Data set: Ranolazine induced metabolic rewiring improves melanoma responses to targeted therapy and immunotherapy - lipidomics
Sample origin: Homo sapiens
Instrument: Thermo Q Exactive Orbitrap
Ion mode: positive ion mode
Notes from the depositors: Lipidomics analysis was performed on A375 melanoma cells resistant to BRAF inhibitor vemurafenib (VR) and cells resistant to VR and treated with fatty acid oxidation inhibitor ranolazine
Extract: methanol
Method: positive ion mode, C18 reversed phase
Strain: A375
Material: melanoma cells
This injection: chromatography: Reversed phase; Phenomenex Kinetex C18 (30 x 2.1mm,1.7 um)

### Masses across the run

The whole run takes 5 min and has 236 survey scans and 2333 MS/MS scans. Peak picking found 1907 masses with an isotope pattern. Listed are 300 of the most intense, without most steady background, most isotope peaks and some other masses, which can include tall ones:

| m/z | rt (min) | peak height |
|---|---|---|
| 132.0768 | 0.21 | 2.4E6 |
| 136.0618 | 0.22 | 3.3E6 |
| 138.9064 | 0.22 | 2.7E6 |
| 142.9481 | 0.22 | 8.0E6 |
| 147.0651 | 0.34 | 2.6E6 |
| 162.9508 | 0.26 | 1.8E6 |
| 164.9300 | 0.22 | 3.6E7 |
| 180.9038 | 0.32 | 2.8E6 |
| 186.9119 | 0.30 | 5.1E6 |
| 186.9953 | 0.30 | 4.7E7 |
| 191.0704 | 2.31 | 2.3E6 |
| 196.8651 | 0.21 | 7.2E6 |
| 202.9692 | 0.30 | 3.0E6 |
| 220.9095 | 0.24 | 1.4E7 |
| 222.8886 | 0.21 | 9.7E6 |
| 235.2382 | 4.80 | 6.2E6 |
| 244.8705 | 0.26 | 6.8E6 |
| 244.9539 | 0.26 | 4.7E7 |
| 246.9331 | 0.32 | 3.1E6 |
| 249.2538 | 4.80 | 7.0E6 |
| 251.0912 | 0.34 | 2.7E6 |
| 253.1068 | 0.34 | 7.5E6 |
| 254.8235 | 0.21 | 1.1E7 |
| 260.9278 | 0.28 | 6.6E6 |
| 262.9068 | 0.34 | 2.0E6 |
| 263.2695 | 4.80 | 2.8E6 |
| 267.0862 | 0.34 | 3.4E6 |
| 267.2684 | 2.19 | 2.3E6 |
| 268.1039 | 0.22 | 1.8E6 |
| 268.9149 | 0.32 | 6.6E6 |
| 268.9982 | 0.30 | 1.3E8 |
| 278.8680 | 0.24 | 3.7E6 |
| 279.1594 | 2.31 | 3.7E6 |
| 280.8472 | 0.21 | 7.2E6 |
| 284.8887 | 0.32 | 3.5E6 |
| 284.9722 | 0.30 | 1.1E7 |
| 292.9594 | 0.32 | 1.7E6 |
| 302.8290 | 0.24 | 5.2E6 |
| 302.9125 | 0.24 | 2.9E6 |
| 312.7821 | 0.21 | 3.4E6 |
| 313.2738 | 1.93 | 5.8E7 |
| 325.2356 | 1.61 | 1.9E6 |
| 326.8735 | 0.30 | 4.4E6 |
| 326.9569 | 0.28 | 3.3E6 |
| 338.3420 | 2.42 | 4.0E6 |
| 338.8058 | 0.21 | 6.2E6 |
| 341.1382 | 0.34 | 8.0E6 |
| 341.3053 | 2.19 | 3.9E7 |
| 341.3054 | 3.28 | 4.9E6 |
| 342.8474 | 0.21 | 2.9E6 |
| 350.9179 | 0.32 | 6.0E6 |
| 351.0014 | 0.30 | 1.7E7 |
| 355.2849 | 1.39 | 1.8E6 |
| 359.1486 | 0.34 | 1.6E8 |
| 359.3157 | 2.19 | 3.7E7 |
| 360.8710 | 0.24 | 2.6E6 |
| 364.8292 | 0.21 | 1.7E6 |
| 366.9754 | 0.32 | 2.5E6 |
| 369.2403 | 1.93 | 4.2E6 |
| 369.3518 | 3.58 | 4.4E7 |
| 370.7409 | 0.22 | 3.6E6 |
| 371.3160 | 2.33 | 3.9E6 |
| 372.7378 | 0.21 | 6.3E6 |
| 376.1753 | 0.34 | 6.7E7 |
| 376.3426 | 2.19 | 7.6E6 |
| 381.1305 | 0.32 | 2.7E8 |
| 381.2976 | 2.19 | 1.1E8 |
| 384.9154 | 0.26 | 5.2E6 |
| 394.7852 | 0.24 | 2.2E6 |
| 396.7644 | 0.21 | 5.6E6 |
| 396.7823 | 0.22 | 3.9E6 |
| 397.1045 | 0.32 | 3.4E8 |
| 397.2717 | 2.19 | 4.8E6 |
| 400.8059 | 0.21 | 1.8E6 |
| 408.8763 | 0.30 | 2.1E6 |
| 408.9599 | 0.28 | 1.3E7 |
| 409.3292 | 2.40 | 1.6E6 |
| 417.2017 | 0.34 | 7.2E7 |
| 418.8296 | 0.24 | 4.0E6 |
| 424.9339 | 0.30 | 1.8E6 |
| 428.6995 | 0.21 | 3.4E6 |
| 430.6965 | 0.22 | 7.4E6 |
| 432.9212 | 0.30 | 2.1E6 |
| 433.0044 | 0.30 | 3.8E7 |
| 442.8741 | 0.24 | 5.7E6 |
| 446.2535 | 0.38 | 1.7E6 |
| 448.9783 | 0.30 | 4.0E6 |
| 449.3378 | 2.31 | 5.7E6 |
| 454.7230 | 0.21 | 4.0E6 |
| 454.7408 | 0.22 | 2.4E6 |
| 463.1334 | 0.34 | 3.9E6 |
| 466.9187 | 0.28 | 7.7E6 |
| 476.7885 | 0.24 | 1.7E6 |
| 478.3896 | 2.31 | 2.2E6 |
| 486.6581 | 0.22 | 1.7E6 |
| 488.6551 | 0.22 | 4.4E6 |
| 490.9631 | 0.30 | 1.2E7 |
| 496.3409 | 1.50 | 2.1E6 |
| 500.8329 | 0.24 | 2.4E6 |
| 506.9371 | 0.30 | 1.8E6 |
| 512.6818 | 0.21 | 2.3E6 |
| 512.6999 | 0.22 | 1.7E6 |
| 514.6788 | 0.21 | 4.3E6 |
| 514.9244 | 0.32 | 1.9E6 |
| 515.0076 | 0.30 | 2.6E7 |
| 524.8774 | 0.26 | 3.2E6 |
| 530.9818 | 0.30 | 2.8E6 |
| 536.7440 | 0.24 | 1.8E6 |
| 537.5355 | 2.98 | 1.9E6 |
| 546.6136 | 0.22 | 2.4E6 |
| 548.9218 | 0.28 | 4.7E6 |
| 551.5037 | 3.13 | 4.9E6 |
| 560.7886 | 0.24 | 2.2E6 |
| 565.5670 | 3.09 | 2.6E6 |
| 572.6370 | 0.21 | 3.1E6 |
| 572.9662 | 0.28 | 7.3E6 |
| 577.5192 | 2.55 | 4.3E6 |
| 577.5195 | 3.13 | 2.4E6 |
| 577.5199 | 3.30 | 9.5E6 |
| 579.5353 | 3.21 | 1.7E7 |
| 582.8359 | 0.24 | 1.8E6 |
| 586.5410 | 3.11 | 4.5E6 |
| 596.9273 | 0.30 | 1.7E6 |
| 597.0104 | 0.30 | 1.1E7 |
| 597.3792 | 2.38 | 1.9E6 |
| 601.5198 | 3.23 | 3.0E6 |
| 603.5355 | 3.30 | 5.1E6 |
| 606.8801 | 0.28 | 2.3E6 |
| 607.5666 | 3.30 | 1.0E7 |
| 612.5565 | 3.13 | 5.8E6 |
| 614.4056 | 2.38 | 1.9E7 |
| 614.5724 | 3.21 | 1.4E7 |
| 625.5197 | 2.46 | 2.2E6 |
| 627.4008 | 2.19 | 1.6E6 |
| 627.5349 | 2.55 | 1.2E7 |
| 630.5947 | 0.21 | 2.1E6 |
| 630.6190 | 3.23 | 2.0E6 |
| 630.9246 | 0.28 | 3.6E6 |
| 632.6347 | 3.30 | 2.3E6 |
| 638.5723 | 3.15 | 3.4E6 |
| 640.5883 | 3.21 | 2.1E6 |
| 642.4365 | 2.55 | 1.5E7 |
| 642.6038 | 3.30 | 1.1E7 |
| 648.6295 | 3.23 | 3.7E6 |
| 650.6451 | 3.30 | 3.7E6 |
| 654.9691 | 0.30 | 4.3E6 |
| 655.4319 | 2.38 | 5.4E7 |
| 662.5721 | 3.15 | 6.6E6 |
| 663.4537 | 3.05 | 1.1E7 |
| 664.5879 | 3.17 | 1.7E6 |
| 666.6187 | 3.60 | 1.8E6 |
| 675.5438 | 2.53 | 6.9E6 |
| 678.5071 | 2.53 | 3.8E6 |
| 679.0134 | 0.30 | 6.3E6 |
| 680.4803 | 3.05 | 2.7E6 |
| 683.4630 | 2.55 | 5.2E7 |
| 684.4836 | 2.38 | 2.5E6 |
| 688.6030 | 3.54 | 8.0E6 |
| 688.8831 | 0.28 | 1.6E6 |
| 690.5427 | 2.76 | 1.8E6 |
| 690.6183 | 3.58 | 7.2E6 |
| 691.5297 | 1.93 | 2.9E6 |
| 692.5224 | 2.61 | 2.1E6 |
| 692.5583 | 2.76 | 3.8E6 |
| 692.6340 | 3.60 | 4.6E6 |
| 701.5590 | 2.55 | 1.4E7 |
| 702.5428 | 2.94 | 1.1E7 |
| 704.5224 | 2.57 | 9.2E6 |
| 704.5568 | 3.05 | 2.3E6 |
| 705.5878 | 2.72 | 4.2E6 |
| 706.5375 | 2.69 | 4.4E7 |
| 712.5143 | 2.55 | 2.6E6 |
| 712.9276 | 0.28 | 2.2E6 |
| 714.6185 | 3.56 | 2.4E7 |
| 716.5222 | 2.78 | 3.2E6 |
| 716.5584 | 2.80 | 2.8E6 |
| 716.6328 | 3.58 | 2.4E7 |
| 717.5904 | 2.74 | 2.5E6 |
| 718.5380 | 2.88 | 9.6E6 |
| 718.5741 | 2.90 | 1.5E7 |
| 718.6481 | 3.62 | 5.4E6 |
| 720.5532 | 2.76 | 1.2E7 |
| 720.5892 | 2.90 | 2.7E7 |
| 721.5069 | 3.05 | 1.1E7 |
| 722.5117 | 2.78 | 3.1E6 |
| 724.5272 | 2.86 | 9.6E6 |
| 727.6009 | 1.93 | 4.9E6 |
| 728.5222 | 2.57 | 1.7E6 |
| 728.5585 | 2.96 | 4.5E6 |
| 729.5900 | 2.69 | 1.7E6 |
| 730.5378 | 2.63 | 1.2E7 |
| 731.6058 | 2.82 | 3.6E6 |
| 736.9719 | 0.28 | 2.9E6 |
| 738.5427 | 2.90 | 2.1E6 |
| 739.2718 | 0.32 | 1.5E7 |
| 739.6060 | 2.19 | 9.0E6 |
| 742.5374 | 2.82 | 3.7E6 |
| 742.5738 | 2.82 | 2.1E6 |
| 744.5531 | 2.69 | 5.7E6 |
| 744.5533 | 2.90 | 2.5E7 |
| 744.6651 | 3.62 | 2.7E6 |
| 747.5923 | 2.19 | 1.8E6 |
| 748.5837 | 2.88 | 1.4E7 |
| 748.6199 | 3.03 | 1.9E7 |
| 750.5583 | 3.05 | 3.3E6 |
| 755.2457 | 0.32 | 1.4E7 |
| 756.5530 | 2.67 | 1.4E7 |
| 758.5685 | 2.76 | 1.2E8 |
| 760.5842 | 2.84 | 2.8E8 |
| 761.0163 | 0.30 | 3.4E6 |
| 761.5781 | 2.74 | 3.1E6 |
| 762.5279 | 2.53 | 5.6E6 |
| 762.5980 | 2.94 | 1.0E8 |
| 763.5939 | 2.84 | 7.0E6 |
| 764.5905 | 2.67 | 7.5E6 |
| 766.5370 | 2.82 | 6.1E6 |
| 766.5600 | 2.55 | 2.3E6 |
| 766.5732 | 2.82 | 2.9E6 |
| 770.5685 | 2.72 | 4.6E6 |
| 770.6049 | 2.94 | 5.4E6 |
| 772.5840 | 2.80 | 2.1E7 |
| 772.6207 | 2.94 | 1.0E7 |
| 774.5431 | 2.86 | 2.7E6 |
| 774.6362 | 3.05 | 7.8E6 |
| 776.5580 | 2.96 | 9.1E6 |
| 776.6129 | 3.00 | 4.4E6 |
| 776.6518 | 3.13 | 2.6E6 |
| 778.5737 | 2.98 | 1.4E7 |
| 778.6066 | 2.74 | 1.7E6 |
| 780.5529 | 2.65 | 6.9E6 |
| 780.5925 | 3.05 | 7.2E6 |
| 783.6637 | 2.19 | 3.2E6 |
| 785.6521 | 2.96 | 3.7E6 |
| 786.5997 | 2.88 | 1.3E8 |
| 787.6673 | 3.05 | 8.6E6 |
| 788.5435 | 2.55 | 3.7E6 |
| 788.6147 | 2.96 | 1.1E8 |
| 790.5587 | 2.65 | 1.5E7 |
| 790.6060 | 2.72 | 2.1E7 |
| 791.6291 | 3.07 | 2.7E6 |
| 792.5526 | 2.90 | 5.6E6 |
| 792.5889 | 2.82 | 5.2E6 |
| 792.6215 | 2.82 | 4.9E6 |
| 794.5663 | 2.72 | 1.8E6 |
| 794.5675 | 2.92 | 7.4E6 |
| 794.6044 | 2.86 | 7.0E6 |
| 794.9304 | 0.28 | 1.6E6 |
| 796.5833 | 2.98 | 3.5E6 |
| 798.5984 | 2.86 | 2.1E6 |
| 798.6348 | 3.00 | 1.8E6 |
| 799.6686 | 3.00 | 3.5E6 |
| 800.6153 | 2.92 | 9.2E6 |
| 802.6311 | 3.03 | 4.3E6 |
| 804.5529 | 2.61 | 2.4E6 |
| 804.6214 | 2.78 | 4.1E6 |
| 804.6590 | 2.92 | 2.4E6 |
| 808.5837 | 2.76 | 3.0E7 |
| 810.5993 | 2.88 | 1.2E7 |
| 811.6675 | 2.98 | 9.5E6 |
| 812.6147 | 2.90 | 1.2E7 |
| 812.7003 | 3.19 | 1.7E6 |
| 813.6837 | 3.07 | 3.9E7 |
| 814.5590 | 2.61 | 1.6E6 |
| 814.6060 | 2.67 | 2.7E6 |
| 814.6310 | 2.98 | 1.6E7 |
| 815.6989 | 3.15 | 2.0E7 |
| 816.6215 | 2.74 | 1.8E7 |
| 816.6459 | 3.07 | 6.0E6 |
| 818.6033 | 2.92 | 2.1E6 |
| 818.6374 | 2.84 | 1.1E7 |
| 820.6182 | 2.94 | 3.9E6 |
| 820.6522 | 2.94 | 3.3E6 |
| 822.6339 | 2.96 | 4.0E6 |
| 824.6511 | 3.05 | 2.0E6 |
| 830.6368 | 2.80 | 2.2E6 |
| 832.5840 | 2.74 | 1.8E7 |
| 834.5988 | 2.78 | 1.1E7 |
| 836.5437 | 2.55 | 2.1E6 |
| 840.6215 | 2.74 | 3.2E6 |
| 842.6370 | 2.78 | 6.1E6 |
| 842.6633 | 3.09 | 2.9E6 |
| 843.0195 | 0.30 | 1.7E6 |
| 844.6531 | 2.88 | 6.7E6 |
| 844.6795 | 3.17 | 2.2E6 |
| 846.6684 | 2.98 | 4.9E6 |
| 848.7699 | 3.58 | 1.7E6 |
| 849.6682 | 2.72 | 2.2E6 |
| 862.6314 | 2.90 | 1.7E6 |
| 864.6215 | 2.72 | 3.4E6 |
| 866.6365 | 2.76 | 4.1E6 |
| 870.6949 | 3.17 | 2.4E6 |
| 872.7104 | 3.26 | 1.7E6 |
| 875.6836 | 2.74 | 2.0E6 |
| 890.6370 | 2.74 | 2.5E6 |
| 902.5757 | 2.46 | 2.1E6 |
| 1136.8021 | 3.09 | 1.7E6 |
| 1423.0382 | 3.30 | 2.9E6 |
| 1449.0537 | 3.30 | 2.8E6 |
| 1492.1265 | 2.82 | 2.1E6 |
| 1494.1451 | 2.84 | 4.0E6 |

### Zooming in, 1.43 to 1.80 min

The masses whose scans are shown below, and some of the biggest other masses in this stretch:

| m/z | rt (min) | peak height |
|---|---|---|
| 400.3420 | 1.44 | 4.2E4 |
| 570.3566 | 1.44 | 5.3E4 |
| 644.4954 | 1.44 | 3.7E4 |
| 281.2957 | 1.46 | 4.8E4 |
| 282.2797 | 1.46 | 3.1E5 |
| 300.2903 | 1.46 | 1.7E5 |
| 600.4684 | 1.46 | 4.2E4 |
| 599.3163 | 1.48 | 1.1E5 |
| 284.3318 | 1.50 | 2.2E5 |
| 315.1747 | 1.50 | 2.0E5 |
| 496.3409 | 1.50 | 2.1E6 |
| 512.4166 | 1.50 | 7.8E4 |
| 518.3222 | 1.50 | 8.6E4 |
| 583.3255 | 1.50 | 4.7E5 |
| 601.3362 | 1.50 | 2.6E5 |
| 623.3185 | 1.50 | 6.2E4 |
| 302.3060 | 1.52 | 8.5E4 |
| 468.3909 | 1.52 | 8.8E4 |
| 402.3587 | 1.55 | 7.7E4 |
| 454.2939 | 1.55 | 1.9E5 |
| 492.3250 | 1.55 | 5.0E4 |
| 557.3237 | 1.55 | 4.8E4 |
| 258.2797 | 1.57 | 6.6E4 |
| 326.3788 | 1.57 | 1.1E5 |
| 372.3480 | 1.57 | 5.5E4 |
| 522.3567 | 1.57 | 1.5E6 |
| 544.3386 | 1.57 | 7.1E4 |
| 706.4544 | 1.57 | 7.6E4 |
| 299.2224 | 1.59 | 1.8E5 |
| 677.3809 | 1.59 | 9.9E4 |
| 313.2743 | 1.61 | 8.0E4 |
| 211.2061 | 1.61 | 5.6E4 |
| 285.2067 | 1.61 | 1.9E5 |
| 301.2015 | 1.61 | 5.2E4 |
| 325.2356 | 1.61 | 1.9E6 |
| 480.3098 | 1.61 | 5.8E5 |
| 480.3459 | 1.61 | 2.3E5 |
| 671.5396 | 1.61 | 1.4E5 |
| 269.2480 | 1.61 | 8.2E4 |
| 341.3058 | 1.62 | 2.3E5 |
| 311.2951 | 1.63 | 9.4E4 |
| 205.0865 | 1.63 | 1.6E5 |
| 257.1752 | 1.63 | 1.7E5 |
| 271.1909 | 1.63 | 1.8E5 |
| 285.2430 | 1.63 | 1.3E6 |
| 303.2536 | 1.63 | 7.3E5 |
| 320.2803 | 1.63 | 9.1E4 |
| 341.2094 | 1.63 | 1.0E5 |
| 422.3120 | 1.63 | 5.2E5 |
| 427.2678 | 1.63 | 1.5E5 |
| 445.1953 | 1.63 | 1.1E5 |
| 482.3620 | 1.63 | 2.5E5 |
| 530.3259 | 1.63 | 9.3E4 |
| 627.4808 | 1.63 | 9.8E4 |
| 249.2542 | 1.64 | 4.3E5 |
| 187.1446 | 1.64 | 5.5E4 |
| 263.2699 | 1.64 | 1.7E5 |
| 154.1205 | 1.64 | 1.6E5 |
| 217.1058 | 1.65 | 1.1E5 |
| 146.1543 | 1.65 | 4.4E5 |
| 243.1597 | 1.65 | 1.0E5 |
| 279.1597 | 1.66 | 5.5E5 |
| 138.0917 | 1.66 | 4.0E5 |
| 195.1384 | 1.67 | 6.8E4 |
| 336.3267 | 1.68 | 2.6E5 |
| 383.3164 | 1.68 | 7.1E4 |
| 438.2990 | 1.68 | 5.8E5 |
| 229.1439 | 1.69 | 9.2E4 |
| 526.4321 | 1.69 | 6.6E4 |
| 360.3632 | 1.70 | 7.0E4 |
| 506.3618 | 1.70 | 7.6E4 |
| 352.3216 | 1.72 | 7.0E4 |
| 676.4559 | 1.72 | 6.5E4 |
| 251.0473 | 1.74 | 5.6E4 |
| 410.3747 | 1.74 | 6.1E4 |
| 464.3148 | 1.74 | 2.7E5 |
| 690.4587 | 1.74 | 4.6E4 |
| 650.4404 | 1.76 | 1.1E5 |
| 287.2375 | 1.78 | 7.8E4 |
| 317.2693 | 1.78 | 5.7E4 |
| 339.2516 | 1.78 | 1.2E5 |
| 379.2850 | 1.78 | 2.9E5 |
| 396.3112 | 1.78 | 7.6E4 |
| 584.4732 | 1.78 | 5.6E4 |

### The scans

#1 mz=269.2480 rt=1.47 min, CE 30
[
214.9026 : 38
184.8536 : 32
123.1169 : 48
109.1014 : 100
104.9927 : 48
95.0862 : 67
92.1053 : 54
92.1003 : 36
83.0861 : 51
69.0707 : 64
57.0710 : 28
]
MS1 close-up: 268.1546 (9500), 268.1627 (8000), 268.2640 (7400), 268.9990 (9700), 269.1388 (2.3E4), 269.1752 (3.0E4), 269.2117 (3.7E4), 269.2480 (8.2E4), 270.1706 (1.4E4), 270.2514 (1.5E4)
Ion formula C17H33O2+; adduct and structure open. This scan alone may not settle the call. The spectrum may be mixed.
Peaks: m/z 123.1169 C9H15+; m/z 109.1014 C8H13+; m/z 95.0862 C7H11+; m/z 83.0861 C6H11+; m/z 69.0707 C5H9+; m/z 57.0710 C4H9+
Structure candidates for C17H32O2 [M+H]+, most likely first: 8Z-Pentadecenyl acetate, CCCCCCC=CCCCCCCCOC(C)=O 0.05; 10Z-Pentadecenyl acetate, CCCCC=CCCCCCCCCCOC(C)=O 0.05; 12Z-Pentadecenyl acetate, CCC=CCCCCCCCCCCCOC(C)=O 0.04; 9Z-Pentadecenyl acetate, CCCCCC=CCCCCCCCCOC(C)=O 0.04; not listed 0.82

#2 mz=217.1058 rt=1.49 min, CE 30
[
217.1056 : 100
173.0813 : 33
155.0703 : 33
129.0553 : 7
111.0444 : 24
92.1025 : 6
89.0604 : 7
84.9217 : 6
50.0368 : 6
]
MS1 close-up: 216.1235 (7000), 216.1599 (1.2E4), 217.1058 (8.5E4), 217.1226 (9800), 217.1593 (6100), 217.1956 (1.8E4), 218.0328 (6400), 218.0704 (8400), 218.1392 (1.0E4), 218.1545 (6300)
Low-mass fragments fit 129.0553 C6H9O3+, 111.0444 C6H7O2+, 89.0604 C4H9O2+.

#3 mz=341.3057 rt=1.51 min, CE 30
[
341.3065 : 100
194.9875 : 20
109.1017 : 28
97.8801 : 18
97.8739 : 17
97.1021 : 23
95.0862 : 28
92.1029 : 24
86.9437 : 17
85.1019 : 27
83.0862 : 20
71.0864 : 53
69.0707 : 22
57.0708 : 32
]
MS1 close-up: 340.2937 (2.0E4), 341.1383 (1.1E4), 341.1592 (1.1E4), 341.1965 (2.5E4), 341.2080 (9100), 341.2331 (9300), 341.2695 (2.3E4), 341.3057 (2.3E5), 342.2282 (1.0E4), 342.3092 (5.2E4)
Ion formula C21H41O3+; adduct and structure open. Possibly formed in the source.
Peaks: m/z 341.3065 precursor; m/z 109.1017 C8H13+; m/z 97.1021 C7H13+; m/z 95.0862 C7H11+; m/z 85.1019 C6H13+; m/z 83.0862 C6H11+; m/z 71.0864 C5H11+; m/z 69.0707 C5H9+; m/z 57.0708 C4H9+

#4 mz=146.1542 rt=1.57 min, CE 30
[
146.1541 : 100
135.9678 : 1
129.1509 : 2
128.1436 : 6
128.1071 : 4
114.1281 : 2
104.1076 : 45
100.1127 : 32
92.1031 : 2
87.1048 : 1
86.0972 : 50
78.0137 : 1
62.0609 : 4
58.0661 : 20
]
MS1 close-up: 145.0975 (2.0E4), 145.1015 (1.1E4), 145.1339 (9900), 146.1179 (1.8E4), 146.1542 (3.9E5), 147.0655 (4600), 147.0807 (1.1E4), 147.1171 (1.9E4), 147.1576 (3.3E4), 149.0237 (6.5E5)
C8H20NO+; most likely C8H19NO as [M+H]+. No structure assigned. Likely class: Organonitrogen compounds.
Peaks: m/z 146.1541 precursor; m/z 128.1436 C8H18N+ (loss of H2O); m/z 114.1281 C7H16N+ (loss of CH4O); m/z 104.1076 C5H14NO+ (loss of C3H6); m/z 100.1127 C6H14N+ (loss of C2H6O); m/z 86.0972 C5H12N+ (loss of C3H8O); m/z 62.0609 C2H8NO+ (loss of C6H12); m/z 58.0661 C3H8N+ (loss of C5H12O)
Structure candidates for C8H19NO [M+H]+, most likely first: N-ethyl-N-propylpropan-1-amine oxide, CCC[N+]([O-])(CC)CCC 0.31; CCCC[N+](C)([O-])CCC (in silico) 0.06; not listed 0.63

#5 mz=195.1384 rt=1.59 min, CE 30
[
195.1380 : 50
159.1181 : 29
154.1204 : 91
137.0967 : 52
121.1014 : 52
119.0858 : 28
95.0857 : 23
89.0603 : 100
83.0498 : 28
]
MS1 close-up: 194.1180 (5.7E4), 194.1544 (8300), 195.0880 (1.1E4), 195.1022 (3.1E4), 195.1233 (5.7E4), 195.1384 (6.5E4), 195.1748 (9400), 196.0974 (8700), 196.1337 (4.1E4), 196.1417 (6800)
C12H19O2+; most likely C12H18O2 as [M+H]+. No structure assigned.
Peaks: m/z 195.1380 precursor; m/z 159.1181 C12H15+ (loss of 2 H2O); m/z 137.0967 C9H13O+ (loss of C3H6O); m/z 121.1014 C9H13+ (loss of C3H6O2); m/z 119.0858 C9H11+ (loss of C3H8O2); m/z 95.0857 C7H11+; m/z 83.0498 C5H7O+
Structure candidates for C12H18O2 [M+H]+, most likely first: C=C(C)C1CC=C(C)C(OC(C)=O)C1 0.10; not listed 0.90

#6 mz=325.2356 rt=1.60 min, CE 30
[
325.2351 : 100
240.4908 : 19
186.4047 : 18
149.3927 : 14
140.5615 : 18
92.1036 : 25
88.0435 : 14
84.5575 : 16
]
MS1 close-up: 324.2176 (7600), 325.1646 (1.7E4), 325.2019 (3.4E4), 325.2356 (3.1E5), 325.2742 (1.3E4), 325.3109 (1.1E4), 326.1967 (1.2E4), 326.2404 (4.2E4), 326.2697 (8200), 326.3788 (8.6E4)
Ion formula C17H34NaO4+; adduct and structure open. This ion alone may not settle the call. Much of the strong signal is not assigned to this ion.

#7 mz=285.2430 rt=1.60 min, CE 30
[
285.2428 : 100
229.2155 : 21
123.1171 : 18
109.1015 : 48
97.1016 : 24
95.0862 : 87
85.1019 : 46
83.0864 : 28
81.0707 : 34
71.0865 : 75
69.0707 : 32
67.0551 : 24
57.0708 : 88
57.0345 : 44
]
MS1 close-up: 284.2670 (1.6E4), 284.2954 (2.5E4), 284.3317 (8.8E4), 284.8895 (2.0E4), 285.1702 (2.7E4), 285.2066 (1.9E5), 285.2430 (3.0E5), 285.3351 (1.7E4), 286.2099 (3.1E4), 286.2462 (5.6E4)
Ion formula C17H33O3+; adduct and structure open. Likely class: Glycerolipids.
Peaks: m/z 285.2428 precursor; m/z 123.1171 C9H15+; m/z 109.1015 C8H13+; m/z 97.1016 C7H13+; m/z 95.0862 C7H11+; m/z 85.1019 C6H13+; m/z 83.0864 C6H11+; m/z 81.0707 C6H9+; m/z 71.0865 C5H11+; m/z 69.0707 C5H9+; m/z 67.0551 C5H7+; m/z 57.0708 C4H9+; m/z 57.0345 C3H5O+

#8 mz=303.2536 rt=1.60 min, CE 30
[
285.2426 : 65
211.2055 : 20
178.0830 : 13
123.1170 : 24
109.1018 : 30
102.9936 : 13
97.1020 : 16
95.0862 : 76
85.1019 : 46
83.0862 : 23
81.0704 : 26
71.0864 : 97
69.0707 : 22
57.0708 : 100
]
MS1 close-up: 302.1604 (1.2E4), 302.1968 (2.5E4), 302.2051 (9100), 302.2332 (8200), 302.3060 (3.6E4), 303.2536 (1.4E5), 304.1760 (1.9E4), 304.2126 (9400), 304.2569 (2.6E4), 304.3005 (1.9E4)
Appears at about the same time as scan 6, and together they fit one molecule, C17H34O4, as [M+Na]+ there and [M+H]+ here. [M+H]+ of MG 14:0, C17H34O4; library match, given at the level the spectrum supports.
Peaks: m/z 123.1170 C9H15+; m/z 109.1018 C8H13+; m/z 97.1020 C7H13+; m/z 95.0862 C7H11+; m/z 85.1019 C6H13+; m/z 83.0862 C6H11+; m/z 81.0704 C6H9+; m/z 71.0864 C5H11+; m/z 69.0707 C5H9+; m/z 57.0708 C4H9+

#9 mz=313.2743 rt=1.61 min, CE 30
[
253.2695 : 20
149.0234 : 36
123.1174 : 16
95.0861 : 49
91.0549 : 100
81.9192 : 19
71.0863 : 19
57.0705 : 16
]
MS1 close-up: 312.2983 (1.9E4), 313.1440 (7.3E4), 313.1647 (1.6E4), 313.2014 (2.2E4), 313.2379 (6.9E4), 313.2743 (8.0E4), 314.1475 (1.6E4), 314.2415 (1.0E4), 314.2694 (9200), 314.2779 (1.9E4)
A weak lead: MG 16:0, C19H38O4, [M+H-H2O]+. The spectrum may be mixed.
Peaks: m/z 123.1174 C9H15+; m/z 95.0861 C7H11+; m/z 91.0549 C7H7+; m/z 71.0863 C5H11+; m/z 57.0705 C4H9+

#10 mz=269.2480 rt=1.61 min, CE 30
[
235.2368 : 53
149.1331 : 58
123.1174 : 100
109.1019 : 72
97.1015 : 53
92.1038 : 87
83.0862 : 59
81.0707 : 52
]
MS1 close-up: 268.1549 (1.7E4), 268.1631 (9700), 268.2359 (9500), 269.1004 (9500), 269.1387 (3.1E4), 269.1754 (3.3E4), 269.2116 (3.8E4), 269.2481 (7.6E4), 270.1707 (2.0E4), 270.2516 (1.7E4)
C17H33O2+; most likely C17H32O2 as [M+H]+. No structure assigned. The spectrum may be mixed.
Peaks: m/z 123.1174 C9H15+; m/z 109.1019 C8H13+; m/z 97.1015 C7H13+; m/z 83.0862 C6H11+; m/z 81.0707 C6H9+

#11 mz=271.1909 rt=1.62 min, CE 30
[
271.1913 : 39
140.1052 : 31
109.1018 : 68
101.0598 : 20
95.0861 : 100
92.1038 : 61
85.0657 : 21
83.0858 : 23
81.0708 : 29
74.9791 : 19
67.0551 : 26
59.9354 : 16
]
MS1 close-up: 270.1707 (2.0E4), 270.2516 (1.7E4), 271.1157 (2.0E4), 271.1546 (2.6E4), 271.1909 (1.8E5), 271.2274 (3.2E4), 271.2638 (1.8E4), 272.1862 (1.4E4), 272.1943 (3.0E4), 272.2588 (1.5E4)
Ion formula C15H27O4+; adduct and structure open.
Peaks: m/z 271.1913 precursor; m/z 109.1018 C8H13+; m/z 101.0598 C5H9O2+; m/z 95.0861 C7H11+; m/z 85.0657 C5H9O+; m/z 83.0858 C6H11+; m/z 81.0708 C6H9+; m/z 67.0551 C5H7+

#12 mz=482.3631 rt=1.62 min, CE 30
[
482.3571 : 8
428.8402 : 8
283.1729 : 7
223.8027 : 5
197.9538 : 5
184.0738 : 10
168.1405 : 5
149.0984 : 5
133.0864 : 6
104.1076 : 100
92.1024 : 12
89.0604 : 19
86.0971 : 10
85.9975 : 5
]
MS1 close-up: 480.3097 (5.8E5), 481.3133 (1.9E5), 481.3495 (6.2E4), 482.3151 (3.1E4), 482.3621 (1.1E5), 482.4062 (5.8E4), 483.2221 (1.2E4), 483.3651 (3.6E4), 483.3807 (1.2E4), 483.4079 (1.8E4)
A weak lead: LPC O-16:0, C24H52NO6P, [M+H]+.
Peaks: m/z 184.0738 C5H15NO4P+; m/z 104.1076 C5H14NO+; m/z 86.0971 C5H12N+

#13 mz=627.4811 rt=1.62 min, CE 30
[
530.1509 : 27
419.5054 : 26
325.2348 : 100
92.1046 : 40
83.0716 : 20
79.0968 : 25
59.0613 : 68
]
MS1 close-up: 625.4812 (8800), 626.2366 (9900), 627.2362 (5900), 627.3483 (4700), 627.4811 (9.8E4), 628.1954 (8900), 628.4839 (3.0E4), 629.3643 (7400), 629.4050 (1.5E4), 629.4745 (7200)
Comes out with scan 8, and together they fit one molecule, C17H34O4, as [M+H]+ there and [2M+Na]+ here. So this ion is probably C34H68NaO8+.

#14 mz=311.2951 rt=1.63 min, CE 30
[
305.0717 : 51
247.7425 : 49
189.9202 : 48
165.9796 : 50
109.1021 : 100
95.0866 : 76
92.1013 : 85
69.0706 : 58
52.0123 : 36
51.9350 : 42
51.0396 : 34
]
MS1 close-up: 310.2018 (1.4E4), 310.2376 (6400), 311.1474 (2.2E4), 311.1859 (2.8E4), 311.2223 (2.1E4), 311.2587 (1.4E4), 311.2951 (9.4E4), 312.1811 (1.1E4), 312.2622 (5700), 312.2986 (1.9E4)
Best ion formula, uncertain: C20H39O2+. Much of the strong signal is not assigned to this ion. The spectrum may be mixed.

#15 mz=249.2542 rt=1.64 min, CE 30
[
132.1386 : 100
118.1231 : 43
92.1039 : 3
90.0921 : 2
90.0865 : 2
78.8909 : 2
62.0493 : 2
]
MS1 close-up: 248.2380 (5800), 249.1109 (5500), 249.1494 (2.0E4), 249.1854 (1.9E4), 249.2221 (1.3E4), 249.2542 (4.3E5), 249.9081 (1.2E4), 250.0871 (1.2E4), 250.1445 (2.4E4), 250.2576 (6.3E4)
Low-mass fragments fit 132.1386 C7H18NO+, 118.1231 C6H16NO+.

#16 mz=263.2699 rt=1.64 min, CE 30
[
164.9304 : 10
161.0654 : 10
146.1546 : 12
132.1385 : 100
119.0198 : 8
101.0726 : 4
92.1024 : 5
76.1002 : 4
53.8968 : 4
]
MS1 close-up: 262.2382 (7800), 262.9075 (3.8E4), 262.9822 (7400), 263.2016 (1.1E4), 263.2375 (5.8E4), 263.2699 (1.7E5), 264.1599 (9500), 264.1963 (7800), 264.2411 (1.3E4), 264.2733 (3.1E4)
Best ion formula, uncertain: C14H35N2O2+. This scan alone may not settle the call.
Peaks: m/z 146.1546 C8H20NO+; m/z 132.1385 C7H18NO+

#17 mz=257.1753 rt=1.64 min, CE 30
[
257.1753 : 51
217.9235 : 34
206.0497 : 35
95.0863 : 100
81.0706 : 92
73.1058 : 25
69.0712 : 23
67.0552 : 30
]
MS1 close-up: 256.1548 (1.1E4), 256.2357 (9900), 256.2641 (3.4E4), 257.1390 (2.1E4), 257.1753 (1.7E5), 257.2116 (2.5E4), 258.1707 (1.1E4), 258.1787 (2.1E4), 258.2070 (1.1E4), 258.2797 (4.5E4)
Best ion formula, uncertain: C14H25O4+.
Peaks: m/z 257.1753 precursor; m/z 95.0863 C7H11+; m/z 81.0706 C6H9+; m/z 69.0712 C5H9+; m/z 67.0552 C5H7+

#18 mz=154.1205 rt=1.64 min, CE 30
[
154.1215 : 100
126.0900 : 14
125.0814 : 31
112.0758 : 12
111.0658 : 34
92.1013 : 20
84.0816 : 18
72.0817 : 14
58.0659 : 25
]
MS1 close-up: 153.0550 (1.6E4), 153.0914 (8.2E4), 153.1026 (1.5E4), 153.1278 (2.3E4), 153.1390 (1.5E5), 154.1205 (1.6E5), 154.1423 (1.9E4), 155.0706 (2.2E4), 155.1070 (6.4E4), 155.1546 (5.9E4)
Best ion formula, uncertain: C7H17NNaO+. This scan alone may not settle the call.
Peaks: m/z 154.1215 precursor; m/z 126.0900 C5H13NNaO+ (loss of C2H4); m/z 84.0816 C5H10N+; m/z 72.0817 C4H10N+ (loss of C3H7NaO); m/z 58.0659 C3H8N+ (loss of C4H9NaO)
Structure candidates for C7H17NO [M+Na]+, most likely first: N,N-diethylpropan-2-amine oxide, CC[N+]([O-])(CC)C(C)C 0.18; N,N-diethylpropan-1-amine oxide, CCC[N+]([O-])(CC)CC (in silico) 0.05; not listed 0.77

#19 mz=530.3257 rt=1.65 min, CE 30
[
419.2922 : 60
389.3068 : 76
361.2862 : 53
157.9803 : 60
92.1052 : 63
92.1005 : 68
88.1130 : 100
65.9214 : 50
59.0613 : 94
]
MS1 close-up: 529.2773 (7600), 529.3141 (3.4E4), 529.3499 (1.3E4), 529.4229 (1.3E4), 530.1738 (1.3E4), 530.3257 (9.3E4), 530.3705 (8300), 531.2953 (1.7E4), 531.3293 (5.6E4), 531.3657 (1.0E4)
Fragments are those of a lysophosphatidylethanolamine. Mass fits LPE 22:4, C27H48NO7P, as [M+H]+. The chain is known only by its carbons and double bonds.
Peaks: m/z 389.3068 C25H41O3+; m/z 88.1130 C5H14N+

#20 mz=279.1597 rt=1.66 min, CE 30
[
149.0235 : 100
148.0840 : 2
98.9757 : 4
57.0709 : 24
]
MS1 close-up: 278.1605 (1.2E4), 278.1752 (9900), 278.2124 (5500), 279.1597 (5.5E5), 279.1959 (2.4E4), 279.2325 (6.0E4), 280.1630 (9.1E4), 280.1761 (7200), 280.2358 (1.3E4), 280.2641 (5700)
Tentatively Diisobutyl phthalate, CC(C)COC(=O)c1ccccc1C(=O)OCC(C)C or a related isomer (C16H22O4, [M+H]+).
Peaks: m/z 149.0235 C8H5O3+; m/z 57.0709 C4H9+

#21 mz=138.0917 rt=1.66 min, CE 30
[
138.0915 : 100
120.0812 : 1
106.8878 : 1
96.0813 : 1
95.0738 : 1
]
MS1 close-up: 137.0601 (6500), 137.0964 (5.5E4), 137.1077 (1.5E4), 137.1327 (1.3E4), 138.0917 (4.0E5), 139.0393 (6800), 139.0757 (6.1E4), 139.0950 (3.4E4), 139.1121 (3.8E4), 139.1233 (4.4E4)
Ion formula C8H12NO+; adduct and structure open.
Peaks: m/z 138.0915 precursor; m/z 120.0812 C8H10N+ (loss of H2O); m/z 96.0813 C6H10N+ (loss of C2H2O)
Structure candidates for C8H11NO [M+H]+, most likely first: 2-Acetyl-1-ethylpyrrole, CCn1cccc1C(C)=O 0.33; 1,2,3,4,5,6-hexahydro-7H-cyclopenta[b]pyridin-7-one, O=C1CCC2=C1NCCC2 0.08; not listed 0.59

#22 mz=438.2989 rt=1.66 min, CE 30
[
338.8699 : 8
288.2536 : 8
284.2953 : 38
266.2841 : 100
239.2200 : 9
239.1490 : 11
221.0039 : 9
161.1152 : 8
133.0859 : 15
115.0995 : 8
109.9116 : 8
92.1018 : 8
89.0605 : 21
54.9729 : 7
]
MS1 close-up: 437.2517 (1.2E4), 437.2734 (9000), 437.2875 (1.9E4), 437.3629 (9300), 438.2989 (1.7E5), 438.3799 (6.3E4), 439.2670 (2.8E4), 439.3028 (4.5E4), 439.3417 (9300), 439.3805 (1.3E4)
Ion formula C21H45NO6P+; adduct and structure open. This scan alone may not settle the call.

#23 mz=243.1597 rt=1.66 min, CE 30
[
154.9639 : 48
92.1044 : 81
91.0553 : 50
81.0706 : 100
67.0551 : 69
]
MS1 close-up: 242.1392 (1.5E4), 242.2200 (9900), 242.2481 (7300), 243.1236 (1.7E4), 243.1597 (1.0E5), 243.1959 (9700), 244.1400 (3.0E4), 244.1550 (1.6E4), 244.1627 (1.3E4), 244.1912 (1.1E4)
Best ion formula, uncertain: C13H23O4+. This scan alone may not settle the call.
Peaks: m/z 91.0553 C7H7+; m/z 81.0706 C6H9+; m/z 67.0551 C5H7+
Structure candidates for C13H22O4 [M+H]+, most likely first: methyl 2-acetyloxy-1-butylcyclopentane-1-carboxylate, CCCCC1(C(=O)OC)CCCC1OC(C)=O 0.12; Disseminin B, CC(O)C(C)C(=O)C1COC2(C)OCC1C2C 0.03; not listed 0.85

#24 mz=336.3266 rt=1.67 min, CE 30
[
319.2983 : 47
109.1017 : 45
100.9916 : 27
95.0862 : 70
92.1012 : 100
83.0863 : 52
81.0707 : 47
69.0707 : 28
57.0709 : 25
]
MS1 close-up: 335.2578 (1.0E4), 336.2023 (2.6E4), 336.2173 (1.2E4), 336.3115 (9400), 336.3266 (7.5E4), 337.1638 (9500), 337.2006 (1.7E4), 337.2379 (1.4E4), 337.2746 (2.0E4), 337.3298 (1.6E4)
Best ion formula, uncertain: C22H42NO+.
Peaks: m/z 109.1017 C8H13+; m/z 95.0862 C7H11+; m/z 83.0863 C6H11+; m/z 81.0707 C6H9+; m/z 69.0707 C5H9+; m/z 57.0709 C4H9+

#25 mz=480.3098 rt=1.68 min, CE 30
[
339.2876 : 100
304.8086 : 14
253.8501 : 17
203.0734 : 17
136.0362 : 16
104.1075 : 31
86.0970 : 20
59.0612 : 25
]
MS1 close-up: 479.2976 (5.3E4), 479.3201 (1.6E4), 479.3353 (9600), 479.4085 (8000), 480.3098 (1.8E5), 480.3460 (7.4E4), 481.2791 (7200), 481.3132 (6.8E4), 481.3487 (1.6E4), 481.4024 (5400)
Ion formula C23H47NO7P+; adduct and structure open. This scan alone may not settle the call.

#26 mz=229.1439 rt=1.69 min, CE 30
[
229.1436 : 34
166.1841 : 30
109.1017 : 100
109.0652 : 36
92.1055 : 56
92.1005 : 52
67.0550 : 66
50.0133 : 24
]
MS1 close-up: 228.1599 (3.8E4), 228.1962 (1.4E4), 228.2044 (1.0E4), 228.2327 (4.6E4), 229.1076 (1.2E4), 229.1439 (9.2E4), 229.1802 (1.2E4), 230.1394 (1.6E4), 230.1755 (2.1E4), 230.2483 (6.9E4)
C12H21O4+; most likely C12H20O4 as [M+H]+. No structure assigned. This scan alone may not settle the call.
Peaks: m/z 229.1436 precursor; m/z 109.1017 C8H13+; m/z 109.0652 C7H9O+; m/z 67.0550 C5H7+

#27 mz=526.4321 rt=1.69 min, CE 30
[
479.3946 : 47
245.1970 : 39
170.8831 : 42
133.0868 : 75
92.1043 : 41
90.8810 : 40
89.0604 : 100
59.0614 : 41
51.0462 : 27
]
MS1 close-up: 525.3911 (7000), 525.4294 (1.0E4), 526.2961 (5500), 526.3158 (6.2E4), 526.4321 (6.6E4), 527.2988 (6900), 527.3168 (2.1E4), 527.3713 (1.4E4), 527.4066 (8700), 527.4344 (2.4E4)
Best ion formula, uncertain: C27H60NO8+. The spectrum may be mixed.

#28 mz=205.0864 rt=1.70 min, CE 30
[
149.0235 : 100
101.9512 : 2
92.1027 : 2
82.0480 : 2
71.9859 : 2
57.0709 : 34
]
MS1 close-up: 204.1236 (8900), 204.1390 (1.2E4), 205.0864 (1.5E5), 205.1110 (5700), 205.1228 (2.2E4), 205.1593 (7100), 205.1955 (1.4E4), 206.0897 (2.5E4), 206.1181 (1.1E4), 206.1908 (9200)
Best ion formula, uncertain: C12H13O3+. Likely class: Benzene and substituted derivatives.
Peaks: m/z 149.0235 C8H5O3+ (loss of C4H8); m/z 57.0709 C4H9+

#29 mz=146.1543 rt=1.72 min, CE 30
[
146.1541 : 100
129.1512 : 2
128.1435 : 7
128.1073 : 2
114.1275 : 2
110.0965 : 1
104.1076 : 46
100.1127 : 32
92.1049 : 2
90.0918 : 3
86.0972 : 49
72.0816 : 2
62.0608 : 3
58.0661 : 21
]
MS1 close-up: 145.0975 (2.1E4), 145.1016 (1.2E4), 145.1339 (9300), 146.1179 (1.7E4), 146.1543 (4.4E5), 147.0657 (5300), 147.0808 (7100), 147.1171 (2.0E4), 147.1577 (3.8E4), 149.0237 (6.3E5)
C8H20NO+; most likely C8H19NO as [M+H]+. No structure assigned. Likely class: Organonitrogen compounds.
Peaks: m/z 146.1541 precursor; m/z 128.1435 C8H18N+ (loss of H2O); m/z 104.1076 C5H14NO+ (loss of C3H6); m/z 100.1127 C6H14N+ (loss of C2H6O); m/z 90.0918 C4H12NO+ (loss of C4H8); m/z 86.0972 C5H12N+ (loss of C3H8O); m/z 72.0816 C4H10N+ (loss of C4H10O); m/z 62.0608 C2H8NO+ (loss of C6H12); m/z 58.0661 C3H8N+ (loss of C5H12O)
Structure candidates for C8H19NO [M+H]+, most likely first: N-ethyl-N-propylpropan-1-amine oxide, CCC[N+]([O-])(CC)CCC 0.31; CCCC[N+](C)([O-])CCC (in silico) 0.06; not listed 0.63

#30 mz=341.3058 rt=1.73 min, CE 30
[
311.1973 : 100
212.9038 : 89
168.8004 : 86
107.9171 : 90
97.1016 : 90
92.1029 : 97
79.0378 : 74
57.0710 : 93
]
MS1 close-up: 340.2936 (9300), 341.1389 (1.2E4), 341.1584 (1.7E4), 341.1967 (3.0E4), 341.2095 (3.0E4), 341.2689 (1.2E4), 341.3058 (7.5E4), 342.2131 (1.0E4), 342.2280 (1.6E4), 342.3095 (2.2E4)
Best ion formula, uncertain: C21H41O3+. This scan alone may not settle the call. Much of the strong signal is not assigned to this ion. The spectrum may be mixed.

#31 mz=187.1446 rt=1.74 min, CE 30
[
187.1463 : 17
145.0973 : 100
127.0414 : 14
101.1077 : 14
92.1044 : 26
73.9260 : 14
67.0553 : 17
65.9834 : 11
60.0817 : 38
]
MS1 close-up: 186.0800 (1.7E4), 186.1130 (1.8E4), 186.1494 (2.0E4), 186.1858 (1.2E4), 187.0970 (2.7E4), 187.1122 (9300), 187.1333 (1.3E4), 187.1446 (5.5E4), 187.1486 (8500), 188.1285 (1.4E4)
Best ion formula, uncertain: C9H19N2O2+. This scan alone may not settle the call. The spectrum may be mixed.
Peaks: m/z 187.1463 precursor; m/z 145.0973 C6H13N2O2+ (loss of C3H6); m/z 101.1077 C5H13N2+ (loss of C4H6O2); m/z 67.0553 C5H7+; m/z 60.0817 C3H10N+

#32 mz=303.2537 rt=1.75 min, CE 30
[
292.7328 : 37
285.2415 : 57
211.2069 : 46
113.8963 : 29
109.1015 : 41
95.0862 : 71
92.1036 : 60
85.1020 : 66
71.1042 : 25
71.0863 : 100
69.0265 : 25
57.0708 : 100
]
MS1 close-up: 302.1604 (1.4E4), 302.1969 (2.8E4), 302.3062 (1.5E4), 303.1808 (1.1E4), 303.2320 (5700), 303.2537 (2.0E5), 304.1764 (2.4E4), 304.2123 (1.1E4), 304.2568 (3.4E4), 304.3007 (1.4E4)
Comes out with scan 6, and the two masses fit one molecule, C17H34O4, as [M+Na]+ there and [M+H]+ here. Tentative: MG 14:0 (C17H34O4, [M+H]+). Branching and the place of the chain on the backbone are not determined.
Peaks: m/z 211.2069 C14H27O+ (loss of C3H8O3); m/z 109.1015 C8H13+; m/z 95.0862 C7H11+; m/z 85.1020 C6H13+; m/z 71.0863 C5H11+; m/z 57.0708 C4H9+

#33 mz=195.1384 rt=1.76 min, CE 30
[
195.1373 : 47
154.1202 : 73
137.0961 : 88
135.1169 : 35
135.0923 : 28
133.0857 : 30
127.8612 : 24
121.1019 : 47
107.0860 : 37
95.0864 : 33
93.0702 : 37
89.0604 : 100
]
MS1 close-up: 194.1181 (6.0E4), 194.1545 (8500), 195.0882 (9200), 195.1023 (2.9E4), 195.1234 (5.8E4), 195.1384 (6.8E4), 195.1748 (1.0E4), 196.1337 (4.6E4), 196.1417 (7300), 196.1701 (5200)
C12H19O2+; most likely C12H18O2 as [M+H]+. No structure assigned.
Peaks: m/z 195.1373 precursor; m/z 137.0961 C9H13O+ (loss of C3H6O); m/z 135.1169 C10H15+ (loss of C2H4O2); m/z 121.1019 C9H13+ (loss of C3H6O2); m/z 107.0860 C8H11+ (loss of C4H8O2); m/z 95.0864 C7H11+; m/z 93.0702 C7H9+
Structure candidates for C12H18O2 [M+H]+, most likely first: C=C(C)C1CC=C(C)C(OC(C)=O)C1 0.10; not listed 0.90

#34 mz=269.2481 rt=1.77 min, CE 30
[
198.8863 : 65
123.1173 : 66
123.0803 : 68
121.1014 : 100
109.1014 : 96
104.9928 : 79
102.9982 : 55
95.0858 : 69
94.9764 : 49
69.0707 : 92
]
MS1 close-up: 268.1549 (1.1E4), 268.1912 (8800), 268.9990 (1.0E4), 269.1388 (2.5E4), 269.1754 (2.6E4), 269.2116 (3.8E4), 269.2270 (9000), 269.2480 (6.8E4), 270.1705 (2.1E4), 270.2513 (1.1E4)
Best ion formula, uncertain: C17H33O2+. The spectrum may be mixed.
Peaks: m/z 123.1173 C9H15+; m/z 123.0803 C8H11O+; m/z 121.1014 C9H13+; m/z 109.1014 C8H13+; m/z 95.0858 C7H11+; m/z 69.0707 C5H9+
Structure candidates for C17H32O2 [M+H]+, most likely first: CCC1(O)CCC2C(C)(C)CCCC2(C)C1CCO 0.11; not listed 0.89

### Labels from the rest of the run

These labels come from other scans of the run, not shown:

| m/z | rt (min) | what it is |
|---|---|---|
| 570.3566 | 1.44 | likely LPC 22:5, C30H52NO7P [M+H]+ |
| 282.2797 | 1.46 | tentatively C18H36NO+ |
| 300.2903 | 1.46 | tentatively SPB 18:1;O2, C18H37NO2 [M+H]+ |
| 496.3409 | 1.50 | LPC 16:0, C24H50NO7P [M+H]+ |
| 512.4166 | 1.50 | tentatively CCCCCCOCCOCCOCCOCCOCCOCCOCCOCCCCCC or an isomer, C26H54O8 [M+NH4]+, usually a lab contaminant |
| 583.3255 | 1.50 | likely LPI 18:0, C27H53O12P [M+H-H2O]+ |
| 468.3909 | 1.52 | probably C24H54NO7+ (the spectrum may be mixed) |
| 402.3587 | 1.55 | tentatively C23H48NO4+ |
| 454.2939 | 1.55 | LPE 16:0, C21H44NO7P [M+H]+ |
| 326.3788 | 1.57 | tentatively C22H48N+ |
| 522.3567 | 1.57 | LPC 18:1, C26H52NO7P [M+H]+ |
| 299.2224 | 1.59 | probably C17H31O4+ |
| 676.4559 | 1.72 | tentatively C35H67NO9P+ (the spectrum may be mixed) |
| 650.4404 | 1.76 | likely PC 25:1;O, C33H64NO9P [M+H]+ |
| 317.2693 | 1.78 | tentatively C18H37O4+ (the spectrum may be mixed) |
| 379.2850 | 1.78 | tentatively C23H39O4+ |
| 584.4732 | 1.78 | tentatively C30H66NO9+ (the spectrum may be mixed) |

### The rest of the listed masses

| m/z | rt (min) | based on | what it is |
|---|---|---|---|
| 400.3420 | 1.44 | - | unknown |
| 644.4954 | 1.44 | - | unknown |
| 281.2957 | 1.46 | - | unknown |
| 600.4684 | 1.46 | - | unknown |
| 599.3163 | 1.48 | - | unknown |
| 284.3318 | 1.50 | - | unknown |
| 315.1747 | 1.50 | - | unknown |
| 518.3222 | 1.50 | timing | probably [M+Na]+ of the molecule that gives 496.3409 (LPC 16:0) |
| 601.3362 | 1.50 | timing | probably [M+H]+ of the molecule that gives 583.3255 (likely LPI 18:0) |
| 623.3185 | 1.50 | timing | probably [M+Na]+ of the molecule that gives 583.3255 (likely LPI 18:0) |
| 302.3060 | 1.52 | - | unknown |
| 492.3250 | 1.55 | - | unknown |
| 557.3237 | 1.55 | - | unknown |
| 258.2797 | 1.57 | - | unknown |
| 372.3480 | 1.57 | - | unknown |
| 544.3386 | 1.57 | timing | probably [M+Na]+ of the molecule that gives 522.3567 (LPC 18:1) |
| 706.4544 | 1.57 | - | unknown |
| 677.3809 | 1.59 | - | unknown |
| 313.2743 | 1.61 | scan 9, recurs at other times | tentatively MG 16:0, C19H38O4 [M+H-H2O]+ (the spectrum may be mixed) (perhaps background, or a peak's tail) |
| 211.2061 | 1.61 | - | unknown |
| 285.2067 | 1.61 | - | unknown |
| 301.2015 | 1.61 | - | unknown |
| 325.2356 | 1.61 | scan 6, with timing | probably [M+Na]+ of the molecule that gives 303.2536 (putatively MG 14:0) |
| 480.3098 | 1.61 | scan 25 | probably C23H47NO7P+ |
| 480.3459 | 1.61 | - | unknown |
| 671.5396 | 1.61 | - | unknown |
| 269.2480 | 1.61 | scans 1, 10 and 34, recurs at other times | probably C17H32O2 [M+H]+ (the spectrum may be mixed) (perhaps background, or a peak's tail) |
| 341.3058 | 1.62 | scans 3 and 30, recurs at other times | C21H41O3+ (perhaps background, or a peak's tail) |
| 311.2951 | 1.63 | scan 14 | tentatively C20H39O2+ (the spectrum may be mixed) |
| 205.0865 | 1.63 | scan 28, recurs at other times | tentatively C12H13O3+ (perhaps background, or a peak's tail) |
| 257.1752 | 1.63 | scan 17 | tentatively C14H25O4+ |
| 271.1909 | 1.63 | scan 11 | C15H27O4+ |
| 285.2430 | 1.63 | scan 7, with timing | probably [M+H-H2O]+ of the molecule that gives 303.2536 (putatively MG 14:0) |
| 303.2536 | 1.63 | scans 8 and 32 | putatively MG 14:0, C17H34O4 [M+H]+ |
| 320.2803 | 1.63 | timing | probably [M+NH4]+ of the molecule that gives 303.2536 (putatively MG 14:0) |
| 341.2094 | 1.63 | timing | probably [M+K]+ of the molecule that gives 303.2536 (putatively MG 14:0) |
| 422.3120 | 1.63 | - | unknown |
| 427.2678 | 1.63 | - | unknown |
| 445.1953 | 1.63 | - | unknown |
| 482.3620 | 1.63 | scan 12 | tentatively LPC O-16:0, C24H52NO6P [M+H]+ |
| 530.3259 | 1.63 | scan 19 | LPE 22:4, C27H48NO7P [M+H]+ |
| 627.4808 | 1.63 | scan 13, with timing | probably [2M+Na]+ of the molecule that gives 303.2536 (putatively MG 14:0) |
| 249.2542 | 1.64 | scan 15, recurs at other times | unknown (perhaps background, or a peak's tail) |
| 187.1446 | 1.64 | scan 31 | tentatively C9H19N2O2+ (the spectrum may be mixed) |
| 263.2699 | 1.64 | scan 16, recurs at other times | tentatively C14H35N2O2+ (perhaps background, or a peak's tail) |
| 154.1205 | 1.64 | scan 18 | tentatively C7H17NNaO+ |
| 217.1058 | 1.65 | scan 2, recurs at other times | unknown (perhaps background, or a peak's tail) |
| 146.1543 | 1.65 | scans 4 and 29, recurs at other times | probably C8H19NO [M+H]+ (perhaps background, or a peak's tail) |
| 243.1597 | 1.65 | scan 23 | tentatively C13H23O4+ |
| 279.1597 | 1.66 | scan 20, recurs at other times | tentatively Diisobutyl phthalate or an isomer, C16H22O4 [M+H]+, usually a lab contaminant (perhaps background, or a peak's tail) |
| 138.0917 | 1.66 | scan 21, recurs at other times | C8H12NO+ (perhaps background, or a peak's tail) |
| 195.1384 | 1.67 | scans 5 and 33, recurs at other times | probably C12H18O2 [M+H]+ (perhaps background, or a peak's tail) |
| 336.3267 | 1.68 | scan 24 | tentatively C22H42NO+ |
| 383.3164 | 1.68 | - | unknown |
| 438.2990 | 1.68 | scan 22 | probably C21H45NO6P+ |
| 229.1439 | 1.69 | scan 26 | probably C12H20O4 [M+H]+ |
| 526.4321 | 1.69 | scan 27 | tentatively C27H60NO8+ (the spectrum may be mixed) |
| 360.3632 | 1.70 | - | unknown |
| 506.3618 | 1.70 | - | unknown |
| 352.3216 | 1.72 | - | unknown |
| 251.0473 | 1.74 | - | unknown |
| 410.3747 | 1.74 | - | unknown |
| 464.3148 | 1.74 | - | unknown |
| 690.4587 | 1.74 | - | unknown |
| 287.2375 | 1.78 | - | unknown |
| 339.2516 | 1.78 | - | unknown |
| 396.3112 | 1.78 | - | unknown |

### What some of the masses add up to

- At 1.50 min, 2 masses probably come from one molecule, LPC 16:0 (C24H50NO7P): 496.3409 [M+H]+ and 518.3222 [M+Na]+.
- At 1.50 min, 3 masses probably come from one molecule, likely LPI 18:0 (C27H53O12P): 583.3255 [M+H-H2O]+, 601.3362 [M+H]+ and 623.3185 [M+Na]+.
- At 1.57 min, 2 masses probably come from one molecule, LPC 18:1 (C26H52NO7P): 522.3567 [M+H]+ and 544.3386 [M+Na]+.
- At 1.63 min, 6 masses probably come from one molecule, putatively MG 14:0 (C17H34O4): 303.2536 [M+H]+, 325.2356 [M+Na]+, 320.2803 [M+NH4]+, 341.2094 [M+K]+, 285.2430 [M+H-H2O]+ and 627.4808 [2M+Na]+.